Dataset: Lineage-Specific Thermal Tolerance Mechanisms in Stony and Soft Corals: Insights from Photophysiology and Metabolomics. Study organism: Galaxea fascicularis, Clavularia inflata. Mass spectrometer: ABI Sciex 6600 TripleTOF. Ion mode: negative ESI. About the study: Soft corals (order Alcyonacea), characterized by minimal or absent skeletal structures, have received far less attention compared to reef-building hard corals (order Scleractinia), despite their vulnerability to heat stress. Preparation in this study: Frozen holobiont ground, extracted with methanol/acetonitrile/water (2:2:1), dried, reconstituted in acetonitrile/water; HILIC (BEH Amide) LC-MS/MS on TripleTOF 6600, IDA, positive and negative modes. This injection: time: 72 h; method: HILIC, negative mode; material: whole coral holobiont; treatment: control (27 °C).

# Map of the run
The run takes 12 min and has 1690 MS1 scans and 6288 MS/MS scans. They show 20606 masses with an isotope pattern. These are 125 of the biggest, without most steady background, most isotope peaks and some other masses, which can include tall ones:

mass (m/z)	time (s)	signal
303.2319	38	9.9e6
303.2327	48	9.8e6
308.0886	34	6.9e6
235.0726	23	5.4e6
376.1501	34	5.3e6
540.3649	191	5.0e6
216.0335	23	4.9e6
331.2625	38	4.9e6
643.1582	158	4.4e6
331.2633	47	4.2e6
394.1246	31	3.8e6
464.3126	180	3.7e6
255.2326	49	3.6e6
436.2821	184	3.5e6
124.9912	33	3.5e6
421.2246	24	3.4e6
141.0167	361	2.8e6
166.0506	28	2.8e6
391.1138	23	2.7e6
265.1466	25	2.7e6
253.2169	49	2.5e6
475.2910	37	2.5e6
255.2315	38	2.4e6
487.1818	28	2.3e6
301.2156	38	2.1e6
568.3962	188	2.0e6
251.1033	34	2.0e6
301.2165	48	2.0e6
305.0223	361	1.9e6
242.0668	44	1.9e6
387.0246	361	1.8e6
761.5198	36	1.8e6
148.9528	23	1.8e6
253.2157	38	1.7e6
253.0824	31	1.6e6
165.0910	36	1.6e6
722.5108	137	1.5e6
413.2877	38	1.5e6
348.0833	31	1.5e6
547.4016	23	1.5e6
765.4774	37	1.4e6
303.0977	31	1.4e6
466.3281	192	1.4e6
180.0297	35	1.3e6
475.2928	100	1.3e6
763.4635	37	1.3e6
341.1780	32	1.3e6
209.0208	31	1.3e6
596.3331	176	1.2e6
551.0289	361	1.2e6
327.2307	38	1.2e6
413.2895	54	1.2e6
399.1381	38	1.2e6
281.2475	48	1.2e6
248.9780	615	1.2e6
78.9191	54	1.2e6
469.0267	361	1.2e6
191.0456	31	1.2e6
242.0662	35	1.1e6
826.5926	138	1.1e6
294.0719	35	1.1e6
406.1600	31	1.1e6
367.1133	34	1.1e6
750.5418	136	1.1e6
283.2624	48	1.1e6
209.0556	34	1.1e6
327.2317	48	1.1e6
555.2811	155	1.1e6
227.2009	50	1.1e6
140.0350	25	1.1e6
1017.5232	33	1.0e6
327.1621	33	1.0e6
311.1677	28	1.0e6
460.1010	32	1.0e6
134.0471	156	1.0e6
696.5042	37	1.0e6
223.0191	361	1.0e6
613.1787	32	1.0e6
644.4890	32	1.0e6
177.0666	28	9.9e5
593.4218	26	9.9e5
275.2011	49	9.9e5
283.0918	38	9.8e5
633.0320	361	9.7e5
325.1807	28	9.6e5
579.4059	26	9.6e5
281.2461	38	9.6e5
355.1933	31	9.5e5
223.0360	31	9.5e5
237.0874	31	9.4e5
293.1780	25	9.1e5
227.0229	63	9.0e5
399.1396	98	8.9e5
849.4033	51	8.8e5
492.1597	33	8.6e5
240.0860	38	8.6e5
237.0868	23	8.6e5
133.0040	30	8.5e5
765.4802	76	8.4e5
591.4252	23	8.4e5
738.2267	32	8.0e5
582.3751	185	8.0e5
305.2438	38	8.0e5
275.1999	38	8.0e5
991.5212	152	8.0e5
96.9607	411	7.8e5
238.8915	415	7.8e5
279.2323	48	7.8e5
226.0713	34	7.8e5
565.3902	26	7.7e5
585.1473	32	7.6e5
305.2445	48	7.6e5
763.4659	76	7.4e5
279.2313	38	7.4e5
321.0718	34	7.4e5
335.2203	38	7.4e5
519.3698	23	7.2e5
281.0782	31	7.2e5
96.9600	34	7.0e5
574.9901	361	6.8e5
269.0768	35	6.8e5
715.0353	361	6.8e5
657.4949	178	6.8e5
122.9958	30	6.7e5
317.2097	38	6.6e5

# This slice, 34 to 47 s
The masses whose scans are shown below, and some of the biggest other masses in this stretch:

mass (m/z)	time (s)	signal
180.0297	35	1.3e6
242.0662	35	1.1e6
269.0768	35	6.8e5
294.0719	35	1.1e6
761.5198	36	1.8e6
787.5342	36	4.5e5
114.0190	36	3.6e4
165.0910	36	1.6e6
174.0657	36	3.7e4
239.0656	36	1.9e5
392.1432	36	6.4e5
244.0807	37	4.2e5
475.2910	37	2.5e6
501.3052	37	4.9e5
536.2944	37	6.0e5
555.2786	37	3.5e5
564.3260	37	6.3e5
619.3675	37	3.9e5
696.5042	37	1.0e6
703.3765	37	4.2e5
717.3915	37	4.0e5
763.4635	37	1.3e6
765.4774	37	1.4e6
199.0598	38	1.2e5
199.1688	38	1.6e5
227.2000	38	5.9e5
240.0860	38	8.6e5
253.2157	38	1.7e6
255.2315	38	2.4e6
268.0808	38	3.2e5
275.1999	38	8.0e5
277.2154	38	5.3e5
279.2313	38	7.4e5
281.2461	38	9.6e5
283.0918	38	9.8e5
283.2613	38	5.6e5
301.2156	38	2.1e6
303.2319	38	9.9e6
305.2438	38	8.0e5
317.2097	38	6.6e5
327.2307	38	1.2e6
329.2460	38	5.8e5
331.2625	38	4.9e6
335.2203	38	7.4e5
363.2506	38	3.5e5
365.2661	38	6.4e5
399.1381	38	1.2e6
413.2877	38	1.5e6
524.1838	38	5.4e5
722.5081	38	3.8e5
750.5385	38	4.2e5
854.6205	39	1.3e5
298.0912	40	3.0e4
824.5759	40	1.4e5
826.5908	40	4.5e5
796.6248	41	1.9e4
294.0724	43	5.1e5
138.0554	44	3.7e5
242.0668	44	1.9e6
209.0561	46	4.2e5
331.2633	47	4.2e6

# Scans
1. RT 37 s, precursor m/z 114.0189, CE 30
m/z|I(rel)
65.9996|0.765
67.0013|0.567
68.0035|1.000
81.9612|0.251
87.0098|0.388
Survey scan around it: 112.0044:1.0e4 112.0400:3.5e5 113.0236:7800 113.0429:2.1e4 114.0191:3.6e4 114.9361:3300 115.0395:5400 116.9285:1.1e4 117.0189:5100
Likely formula C4H5NO3 ([M-H]-, ion C4H4NO3-). Much of the strong signal is not assigned to this ion.

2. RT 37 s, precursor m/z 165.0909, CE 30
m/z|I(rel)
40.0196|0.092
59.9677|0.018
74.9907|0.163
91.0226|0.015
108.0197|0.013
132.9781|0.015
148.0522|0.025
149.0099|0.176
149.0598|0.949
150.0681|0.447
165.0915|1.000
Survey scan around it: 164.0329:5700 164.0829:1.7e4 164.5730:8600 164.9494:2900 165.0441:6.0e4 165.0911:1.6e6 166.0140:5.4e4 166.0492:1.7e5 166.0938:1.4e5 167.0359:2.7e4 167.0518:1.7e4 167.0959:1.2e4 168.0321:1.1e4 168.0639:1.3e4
Likely formula C10H14O2 ([M-H]-, ion C10H13O2-).
Fragment ions:
- m/z 149.0598 C9H9O2- (CH4 lost)
- m/z 165.0915 C10H13O2- precursor
Chance of each structure for C10H14O2 [M-H]-:
- 4-tert-Butylcatechol, CC(C)(C)c1ccc(O)c(O)c1: 0.25
- Tert-Butylhydroquinone, CC(C)(C)c1cc(O)ccc1O: 0.03
- not listed: 0.72

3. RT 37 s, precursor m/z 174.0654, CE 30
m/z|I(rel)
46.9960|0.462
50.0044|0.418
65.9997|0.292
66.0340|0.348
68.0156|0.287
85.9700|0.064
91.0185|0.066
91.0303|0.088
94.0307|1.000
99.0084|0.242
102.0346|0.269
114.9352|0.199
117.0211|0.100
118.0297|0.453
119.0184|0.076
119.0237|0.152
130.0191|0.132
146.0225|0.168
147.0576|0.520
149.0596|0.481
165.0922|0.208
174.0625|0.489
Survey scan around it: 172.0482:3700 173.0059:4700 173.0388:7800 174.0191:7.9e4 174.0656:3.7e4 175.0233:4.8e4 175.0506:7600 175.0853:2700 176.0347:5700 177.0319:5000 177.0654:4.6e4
Fragments with one fitting formula: 68.0156 C3H2NO-. Tentative formulas, best first: C9H8N3O- 0.30. The spectrum may be mixed.

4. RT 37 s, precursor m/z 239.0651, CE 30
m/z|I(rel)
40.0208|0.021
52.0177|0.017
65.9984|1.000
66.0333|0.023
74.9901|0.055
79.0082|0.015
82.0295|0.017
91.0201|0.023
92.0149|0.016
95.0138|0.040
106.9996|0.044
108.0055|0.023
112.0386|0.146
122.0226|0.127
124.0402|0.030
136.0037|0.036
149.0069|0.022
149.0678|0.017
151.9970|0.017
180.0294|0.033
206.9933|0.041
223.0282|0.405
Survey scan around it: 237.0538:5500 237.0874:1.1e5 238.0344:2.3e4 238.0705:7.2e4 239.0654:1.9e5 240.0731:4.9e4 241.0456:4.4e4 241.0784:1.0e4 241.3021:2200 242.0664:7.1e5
Tentative composition C10H11N2O5-. Another ion of the same compound would help confirm this.
Fragment ions:
- m/z 65.9984 C3NO-
- m/z 106.9996 C2H3O5-
- m/z 112.0386 C5H6NO2-

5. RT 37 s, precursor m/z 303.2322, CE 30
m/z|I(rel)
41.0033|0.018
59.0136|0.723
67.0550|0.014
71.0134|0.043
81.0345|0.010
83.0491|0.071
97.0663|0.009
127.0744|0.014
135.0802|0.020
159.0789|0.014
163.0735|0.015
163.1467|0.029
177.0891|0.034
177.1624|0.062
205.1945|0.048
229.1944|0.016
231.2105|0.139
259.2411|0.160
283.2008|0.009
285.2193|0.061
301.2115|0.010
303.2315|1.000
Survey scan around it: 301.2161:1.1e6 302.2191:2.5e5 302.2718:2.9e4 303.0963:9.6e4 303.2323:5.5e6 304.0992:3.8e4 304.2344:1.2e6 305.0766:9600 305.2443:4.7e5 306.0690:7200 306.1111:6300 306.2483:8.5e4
Composition C20H31O2-; not identified further. Class: Fatty Acyls. May be an in-source fragment.
Fragment ions:
- m/z 59.0136 C2H3O2-
- m/z 71.0134 C3H3O2-
- m/z 83.0491 C5H7O-
- m/z 205.1945 C15H25- (C5H6O2 lost)
- m/z 231.2105 C17H27- (C3H4O2 lost)
- m/z 259.2411 C19H31- (CO2 lost)
- m/z 285.2193 C20H29O- (H2O lost)
- m/z 303.2315 C20H31O2- precursor

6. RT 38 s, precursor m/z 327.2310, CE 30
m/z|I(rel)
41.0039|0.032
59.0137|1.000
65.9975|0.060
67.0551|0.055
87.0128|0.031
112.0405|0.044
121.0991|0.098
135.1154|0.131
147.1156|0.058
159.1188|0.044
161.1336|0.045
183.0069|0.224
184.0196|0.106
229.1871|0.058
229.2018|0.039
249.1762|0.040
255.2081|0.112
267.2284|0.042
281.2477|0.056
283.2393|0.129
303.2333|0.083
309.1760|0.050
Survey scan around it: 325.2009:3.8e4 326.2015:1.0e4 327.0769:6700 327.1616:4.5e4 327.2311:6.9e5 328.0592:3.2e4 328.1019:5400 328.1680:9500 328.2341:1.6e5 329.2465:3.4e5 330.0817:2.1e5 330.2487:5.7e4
A weak lead: FA 22:6, C22H32O2, [M-H]-.
Fragment ions:
- m/z 59.0137 C2H3O2-
- m/z 67.0551 C5H7-
- m/z 159.1188 C12H15-
- m/z 161.1336 C12H17-
- m/z 283.2393 C21H31- (CO2 lost)

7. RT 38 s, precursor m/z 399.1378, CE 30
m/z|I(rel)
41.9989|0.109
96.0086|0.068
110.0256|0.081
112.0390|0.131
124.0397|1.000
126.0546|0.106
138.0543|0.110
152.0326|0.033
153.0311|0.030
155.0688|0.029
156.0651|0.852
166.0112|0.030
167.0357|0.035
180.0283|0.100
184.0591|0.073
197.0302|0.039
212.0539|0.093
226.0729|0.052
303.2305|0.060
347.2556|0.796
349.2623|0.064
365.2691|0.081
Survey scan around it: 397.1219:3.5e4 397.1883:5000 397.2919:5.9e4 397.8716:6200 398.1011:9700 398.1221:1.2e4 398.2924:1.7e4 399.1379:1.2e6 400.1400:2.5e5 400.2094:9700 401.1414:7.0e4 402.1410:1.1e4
Reads as magnesium adduct ion (MgC16H25NO9-).

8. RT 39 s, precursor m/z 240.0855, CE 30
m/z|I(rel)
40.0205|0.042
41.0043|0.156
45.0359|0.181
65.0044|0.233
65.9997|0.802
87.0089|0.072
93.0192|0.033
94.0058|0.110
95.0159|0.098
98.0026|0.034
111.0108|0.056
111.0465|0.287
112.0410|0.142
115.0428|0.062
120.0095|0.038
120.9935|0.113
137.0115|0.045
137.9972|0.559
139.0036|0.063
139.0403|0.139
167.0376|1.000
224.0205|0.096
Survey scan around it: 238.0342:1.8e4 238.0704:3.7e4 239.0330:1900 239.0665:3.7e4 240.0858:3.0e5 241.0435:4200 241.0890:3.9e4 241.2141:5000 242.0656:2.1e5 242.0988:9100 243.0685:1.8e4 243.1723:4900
Tentative composition C11H14NO5-.
Fragment ions:
- m/z 40.0205 C2H2N-
- m/z 41.0043 C2HO-
- m/z 45.0359 C2H5O-
- m/z 65.0044 C4HO-
- m/z 65.9997 C3NO-
- m/z 87.0089 C3H3O3-
- m/z 111.0465 C6H7O2-
- m/z 112.0410 C5H6NO2-
- m/z 139.0403 C7H7O3-

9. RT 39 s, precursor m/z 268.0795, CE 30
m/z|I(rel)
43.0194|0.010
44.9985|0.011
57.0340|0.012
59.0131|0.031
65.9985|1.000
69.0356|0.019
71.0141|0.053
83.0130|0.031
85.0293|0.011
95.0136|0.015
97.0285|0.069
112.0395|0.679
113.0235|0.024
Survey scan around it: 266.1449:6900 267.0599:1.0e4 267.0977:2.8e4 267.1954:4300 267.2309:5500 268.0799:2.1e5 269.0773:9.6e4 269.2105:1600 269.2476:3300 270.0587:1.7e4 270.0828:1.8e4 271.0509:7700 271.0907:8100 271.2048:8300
Tentative composition C12H14NO6-. Another ion of the same compound would help confirm this.
Fragment ions:
- m/z 65.9985 C3NO-
- m/z 71.0141 C3H3O2-
- m/z 97.0285 C5H5O2-
- m/z 112.0395 C5H6NO2-

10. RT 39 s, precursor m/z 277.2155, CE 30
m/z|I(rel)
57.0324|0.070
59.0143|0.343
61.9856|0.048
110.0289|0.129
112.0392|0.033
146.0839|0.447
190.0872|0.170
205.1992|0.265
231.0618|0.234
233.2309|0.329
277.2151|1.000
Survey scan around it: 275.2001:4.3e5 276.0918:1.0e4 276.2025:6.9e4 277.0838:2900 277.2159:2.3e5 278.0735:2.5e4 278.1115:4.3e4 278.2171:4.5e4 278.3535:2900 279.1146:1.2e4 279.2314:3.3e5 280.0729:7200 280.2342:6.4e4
Composition C16H30NaO2-; not identified further. Another ion of the same compound would help confirm this. Much of the strong signal is not assigned to this ion.

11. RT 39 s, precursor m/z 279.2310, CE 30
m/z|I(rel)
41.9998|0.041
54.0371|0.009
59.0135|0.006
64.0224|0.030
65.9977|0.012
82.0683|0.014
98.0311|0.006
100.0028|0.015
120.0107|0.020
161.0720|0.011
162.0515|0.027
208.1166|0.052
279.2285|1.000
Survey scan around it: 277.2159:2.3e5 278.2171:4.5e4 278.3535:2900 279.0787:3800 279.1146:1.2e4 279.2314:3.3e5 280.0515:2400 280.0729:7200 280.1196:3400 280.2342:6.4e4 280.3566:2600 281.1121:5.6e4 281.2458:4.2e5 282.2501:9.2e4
Fragments with one fitting formula: 59.0135 C2H3O2-.

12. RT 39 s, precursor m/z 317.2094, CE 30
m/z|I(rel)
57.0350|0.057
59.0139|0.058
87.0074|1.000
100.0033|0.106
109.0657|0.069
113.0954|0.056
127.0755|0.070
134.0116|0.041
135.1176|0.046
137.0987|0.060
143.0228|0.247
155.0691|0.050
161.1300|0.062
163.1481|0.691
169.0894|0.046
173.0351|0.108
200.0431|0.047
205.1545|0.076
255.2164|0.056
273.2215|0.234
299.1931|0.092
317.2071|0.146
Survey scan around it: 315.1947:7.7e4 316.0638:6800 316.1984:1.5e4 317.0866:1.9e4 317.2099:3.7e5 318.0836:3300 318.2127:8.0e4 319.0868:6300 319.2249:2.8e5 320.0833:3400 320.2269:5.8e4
Tentative composition C20H29O3-.
Fragment ions:
- m/z 57.0350 C3H5O-
- m/z 59.0139 C2H3O2-
- m/z 87.0074 C3H3O3-
- m/z 109.0657 C7H9O-
- m/z 113.0954 C7H13O-
- m/z 127.0755 C7H11O2-
- m/z 135.1176 C10H15-
- m/z 137.0987 C9H13O-
- m/z 163.1481 C12H19-
- m/z 273.2215 C19H29O- (CO2 lost)

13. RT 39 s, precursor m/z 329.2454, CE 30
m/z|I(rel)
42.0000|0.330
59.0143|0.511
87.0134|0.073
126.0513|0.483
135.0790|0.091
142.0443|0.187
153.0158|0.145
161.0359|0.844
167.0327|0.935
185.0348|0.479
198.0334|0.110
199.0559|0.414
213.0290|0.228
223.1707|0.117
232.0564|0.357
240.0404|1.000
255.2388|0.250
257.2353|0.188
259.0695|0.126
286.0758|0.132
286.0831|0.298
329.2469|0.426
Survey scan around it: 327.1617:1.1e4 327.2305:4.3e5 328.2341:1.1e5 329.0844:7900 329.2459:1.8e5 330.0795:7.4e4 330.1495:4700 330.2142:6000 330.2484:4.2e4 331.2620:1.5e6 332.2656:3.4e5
Composition C22H33O2-; not identified further. This scan alone may not settle the call. Much of the strong signal is not assigned to this ion.

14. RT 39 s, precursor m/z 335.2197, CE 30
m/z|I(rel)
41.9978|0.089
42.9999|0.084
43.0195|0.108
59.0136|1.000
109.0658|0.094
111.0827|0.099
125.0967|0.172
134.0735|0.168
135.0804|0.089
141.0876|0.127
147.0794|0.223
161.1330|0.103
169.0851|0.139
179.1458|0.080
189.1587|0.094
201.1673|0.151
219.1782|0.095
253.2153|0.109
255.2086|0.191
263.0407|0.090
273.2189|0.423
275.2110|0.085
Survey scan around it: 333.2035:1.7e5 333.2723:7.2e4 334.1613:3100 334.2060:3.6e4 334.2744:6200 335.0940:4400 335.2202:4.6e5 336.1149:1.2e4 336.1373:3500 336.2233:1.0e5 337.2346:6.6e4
A weak lead: FA 20:4;O2, C20H32O4, [M-H]-.
Fragment ions:
- m/z 43.0195 C2H3O-
- m/z 59.0136 C2H3O2-
- m/z 109.0658 C7H9O-
- m/z 111.0827 C7H11O-
- m/z 125.0967 C8H13O-
- m/z 135.0804 C9H11O-
- m/z 147.0794 C10H11O-
- m/z 161.1330 C12H17-
- m/z 169.0851 C9H13O3-
- m/z 179.1458 C12H19O-
- m/z 253.2153 C16H29O2- (C4H2O2 lost)
- m/z 255.2086 C19H27- (CH4O4 lost)
- m/z 273.2189 C19H29O- (CH2O3 lost)

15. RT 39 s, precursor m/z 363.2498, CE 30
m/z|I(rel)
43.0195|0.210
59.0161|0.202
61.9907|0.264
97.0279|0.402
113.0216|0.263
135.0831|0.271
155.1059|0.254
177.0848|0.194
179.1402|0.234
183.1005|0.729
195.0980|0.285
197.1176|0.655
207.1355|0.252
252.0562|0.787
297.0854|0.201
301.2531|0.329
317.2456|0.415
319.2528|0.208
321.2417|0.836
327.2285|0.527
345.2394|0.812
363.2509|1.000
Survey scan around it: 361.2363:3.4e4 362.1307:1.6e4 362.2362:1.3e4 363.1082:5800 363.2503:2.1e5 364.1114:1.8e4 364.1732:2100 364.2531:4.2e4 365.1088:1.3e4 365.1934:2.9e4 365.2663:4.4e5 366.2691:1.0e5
Composition C22H35O4-; not identified further. This scan alone may not settle the call.
Fragment ions:
- m/z 43.0195 C2H3O-
- m/z 97.0279 C5H5O2-
- m/z 135.0831 C9H11O-
- m/z 155.1059 C9H15O2-
- m/z 183.1005 C10H15O3-
- m/z 197.1176 C11H17O3-
- m/z 301.2531 C21H33O- (CH2O3 lost)
- m/z 317.2456 C21H33O2- (CH2O2 lost)
- m/z 321.2417 C20H33O3- (C2H2O lost)
- m/z 345.2394 C22H33O3- (H2O lost)
- m/z 363.2509 C22H35O4- precursor

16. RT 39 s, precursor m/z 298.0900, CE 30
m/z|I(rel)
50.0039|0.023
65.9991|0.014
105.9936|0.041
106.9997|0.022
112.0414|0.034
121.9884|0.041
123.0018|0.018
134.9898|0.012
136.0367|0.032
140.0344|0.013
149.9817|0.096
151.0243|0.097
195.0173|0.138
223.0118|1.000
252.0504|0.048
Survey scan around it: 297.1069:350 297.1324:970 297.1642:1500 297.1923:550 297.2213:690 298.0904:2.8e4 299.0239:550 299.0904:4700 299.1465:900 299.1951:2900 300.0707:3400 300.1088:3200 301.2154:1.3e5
Tentative formulas, best first: C13H16NO7- 0.32.

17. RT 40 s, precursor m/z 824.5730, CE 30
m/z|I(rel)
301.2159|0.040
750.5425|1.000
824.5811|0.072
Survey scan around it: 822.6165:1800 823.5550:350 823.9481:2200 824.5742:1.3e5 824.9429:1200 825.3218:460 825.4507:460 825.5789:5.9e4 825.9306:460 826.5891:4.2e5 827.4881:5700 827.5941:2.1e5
Likely formula C44H80NO7P ([M+CH3COO]-, ion C46H83NO9P-). Class: Glycerophospholipids.
Fragment ions:
- m/z 301.2159 C20H29O2-
- m/z 824.5811 C46H83NO9P- precursor

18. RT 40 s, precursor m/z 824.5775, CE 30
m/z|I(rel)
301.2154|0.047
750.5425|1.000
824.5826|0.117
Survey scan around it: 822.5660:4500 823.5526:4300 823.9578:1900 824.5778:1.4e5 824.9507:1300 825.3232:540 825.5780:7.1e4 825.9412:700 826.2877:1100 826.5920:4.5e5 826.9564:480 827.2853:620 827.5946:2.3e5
Likely formula C44H80NO7P ([M+CH3COO]-, ion C46H83NO9P-). Class: Glycerophospholipids.
Fragment ions:
- m/z 301.2154 C20H29O2-
- m/z 824.5826 C46H83NO9P- precursor

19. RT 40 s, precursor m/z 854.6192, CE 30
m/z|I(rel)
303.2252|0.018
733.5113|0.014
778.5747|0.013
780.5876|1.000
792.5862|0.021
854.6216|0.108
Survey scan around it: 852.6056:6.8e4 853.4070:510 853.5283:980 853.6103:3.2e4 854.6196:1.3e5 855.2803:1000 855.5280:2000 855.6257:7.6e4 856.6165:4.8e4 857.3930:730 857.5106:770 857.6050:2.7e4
Likely formula C46H86NO7P ([M+CH3COO]-, ion C48H89NO9P-). Class: Glycerophospholipids.
Fragment ions:
- m/z 780.5876 C45H83NO7P- (C3H6O2 lost)
- m/z 854.6216 C48H89NO9P- precursor

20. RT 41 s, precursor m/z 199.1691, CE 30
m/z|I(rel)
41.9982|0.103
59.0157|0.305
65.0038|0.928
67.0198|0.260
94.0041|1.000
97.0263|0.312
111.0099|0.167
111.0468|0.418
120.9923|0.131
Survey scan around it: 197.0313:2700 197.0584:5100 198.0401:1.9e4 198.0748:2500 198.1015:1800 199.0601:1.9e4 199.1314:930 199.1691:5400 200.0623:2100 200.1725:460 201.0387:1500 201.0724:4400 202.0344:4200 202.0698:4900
Tentative composition C12H23O2-. This scan alone may not settle the call. Much of the strong signal is not assigned to this ion. The spectrum may be mixed.

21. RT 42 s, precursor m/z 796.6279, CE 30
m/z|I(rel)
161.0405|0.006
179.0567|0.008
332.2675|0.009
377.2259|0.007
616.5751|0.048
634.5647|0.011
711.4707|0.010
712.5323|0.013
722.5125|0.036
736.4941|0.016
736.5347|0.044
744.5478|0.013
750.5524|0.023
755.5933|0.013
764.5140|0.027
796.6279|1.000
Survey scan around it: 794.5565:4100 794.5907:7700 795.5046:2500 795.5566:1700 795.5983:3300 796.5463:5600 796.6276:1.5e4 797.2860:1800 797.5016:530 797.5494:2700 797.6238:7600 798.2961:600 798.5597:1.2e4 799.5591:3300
Tentative composition C46H86NO9-.

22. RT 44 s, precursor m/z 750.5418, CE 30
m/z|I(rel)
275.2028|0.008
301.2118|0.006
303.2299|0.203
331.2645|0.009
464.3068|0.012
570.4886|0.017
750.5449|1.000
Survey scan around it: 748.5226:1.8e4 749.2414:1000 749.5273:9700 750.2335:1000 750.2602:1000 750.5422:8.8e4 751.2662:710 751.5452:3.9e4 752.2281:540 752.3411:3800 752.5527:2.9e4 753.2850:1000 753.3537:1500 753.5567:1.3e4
[M-H]- of PE O-38:5, C43H78NO7P.
Fragment ions:
- m/z 275.2028 C18H27O2-
- m/z 303.2299 C20H31O2-
- m/z 331.2645 C22H35O2-
- m/z 570.4886 C37H64NO3-
- m/z 750.5449 C43H77NO7P- precursor

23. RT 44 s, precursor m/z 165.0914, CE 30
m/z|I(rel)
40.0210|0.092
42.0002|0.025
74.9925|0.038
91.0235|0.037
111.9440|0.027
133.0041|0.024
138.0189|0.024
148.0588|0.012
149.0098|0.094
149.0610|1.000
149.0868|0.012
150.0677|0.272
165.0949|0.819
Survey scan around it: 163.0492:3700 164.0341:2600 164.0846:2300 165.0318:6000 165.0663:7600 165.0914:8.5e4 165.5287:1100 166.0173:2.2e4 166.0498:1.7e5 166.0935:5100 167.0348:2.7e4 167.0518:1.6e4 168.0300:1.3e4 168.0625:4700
Tentative formulas, best first: C10H13O2- 0.83. Top candidate: [M-H]- of C10H14O2.

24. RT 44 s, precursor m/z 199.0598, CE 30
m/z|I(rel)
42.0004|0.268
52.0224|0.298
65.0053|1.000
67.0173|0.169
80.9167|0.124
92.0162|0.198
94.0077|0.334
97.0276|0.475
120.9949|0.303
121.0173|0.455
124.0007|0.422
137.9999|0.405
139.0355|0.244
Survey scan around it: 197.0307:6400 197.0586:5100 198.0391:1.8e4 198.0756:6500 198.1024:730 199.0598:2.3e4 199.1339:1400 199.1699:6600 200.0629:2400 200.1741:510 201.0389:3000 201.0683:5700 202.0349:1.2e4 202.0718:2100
Tentative composition C9H11O5-. This scan alone may not settle the call. Much of the strong signal is not assigned to this ion.

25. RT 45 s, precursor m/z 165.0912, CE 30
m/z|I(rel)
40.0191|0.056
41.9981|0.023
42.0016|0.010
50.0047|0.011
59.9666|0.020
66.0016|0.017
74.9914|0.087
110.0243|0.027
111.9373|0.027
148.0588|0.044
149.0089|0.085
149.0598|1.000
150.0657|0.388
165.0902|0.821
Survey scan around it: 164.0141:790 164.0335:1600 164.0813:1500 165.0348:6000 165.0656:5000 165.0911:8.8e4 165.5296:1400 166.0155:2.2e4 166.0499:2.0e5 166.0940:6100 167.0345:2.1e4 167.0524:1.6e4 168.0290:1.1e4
Likely formula C10H14O2 ([M-H]-, ion C10H13O2-).
Fragment ions:
- m/z 149.0598 C9H9O2- (CH4 lost)
- m/z 165.0902 C10H13O2- precursor
Chance of each structure for C10H14O2 [M-H]-:
- 4-tert-Butylcatechol, CC(C)(C)c1ccc(O)c(O)c1: 0.25
- Tert-Butylhydroquinone, CC(C)(C)c1cc(O)ccc1O: 0.03
- not listed: 0.72

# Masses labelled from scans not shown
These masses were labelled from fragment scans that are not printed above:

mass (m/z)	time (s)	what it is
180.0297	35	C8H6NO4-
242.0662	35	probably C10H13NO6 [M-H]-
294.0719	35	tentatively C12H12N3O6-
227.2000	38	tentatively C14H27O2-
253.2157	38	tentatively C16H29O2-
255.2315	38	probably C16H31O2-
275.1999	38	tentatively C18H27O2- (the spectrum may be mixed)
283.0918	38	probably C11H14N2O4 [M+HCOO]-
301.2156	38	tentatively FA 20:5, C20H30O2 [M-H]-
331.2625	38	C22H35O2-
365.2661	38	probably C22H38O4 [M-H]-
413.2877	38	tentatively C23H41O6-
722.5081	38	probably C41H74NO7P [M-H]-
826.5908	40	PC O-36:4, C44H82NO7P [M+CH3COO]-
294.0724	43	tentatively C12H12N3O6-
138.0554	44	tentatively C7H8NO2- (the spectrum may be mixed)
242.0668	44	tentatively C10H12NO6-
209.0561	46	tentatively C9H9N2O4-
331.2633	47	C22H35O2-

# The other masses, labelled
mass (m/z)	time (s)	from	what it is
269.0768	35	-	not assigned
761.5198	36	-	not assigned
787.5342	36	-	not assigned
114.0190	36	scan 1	probably C4H5NO3 [M-H]- (the spectrum may be mixed)
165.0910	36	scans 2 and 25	probably C10H14O2 [M-H]-
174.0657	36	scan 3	not assigned
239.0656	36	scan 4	tentatively C10H11N2O5-
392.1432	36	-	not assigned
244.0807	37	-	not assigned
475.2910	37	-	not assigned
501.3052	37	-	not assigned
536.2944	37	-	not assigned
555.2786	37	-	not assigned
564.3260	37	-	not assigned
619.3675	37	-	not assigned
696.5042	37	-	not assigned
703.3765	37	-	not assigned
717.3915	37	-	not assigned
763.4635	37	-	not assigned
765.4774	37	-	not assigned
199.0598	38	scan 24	tentatively C9H11O5- (the spectrum may be mixed)
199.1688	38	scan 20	tentatively C12H23O2- (the spectrum may be mixed)
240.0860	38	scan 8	tentatively C11H14NO5-
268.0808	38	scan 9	tentatively C12H14NO6-
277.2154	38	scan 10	probably C16H30NaO2- (the spectrum may be mixed)
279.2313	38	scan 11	not assigned
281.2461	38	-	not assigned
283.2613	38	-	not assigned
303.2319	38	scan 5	C20H31O2-
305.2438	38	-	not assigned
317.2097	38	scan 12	tentatively C20H29O3-
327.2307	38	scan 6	tentatively FA 22:6, C22H32O2 [M-H]-
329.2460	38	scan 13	probably C22H33O2- (the spectrum may be mixed)
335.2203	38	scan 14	tentatively FA 20:4;O2, C20H32O4 [M-H]-
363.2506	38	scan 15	probably C22H35O4-
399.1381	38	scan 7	probably a magnesium adduct ion
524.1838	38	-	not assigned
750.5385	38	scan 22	PE O-38:5, C43H78NO7P [M-H]-
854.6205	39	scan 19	probably C46H86NO7P [M+CH3COO]-
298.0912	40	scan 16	not assigned
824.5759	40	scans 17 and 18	probably C44H80NO7P [M+CH3COO]-
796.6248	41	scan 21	tentatively C46H86NO9-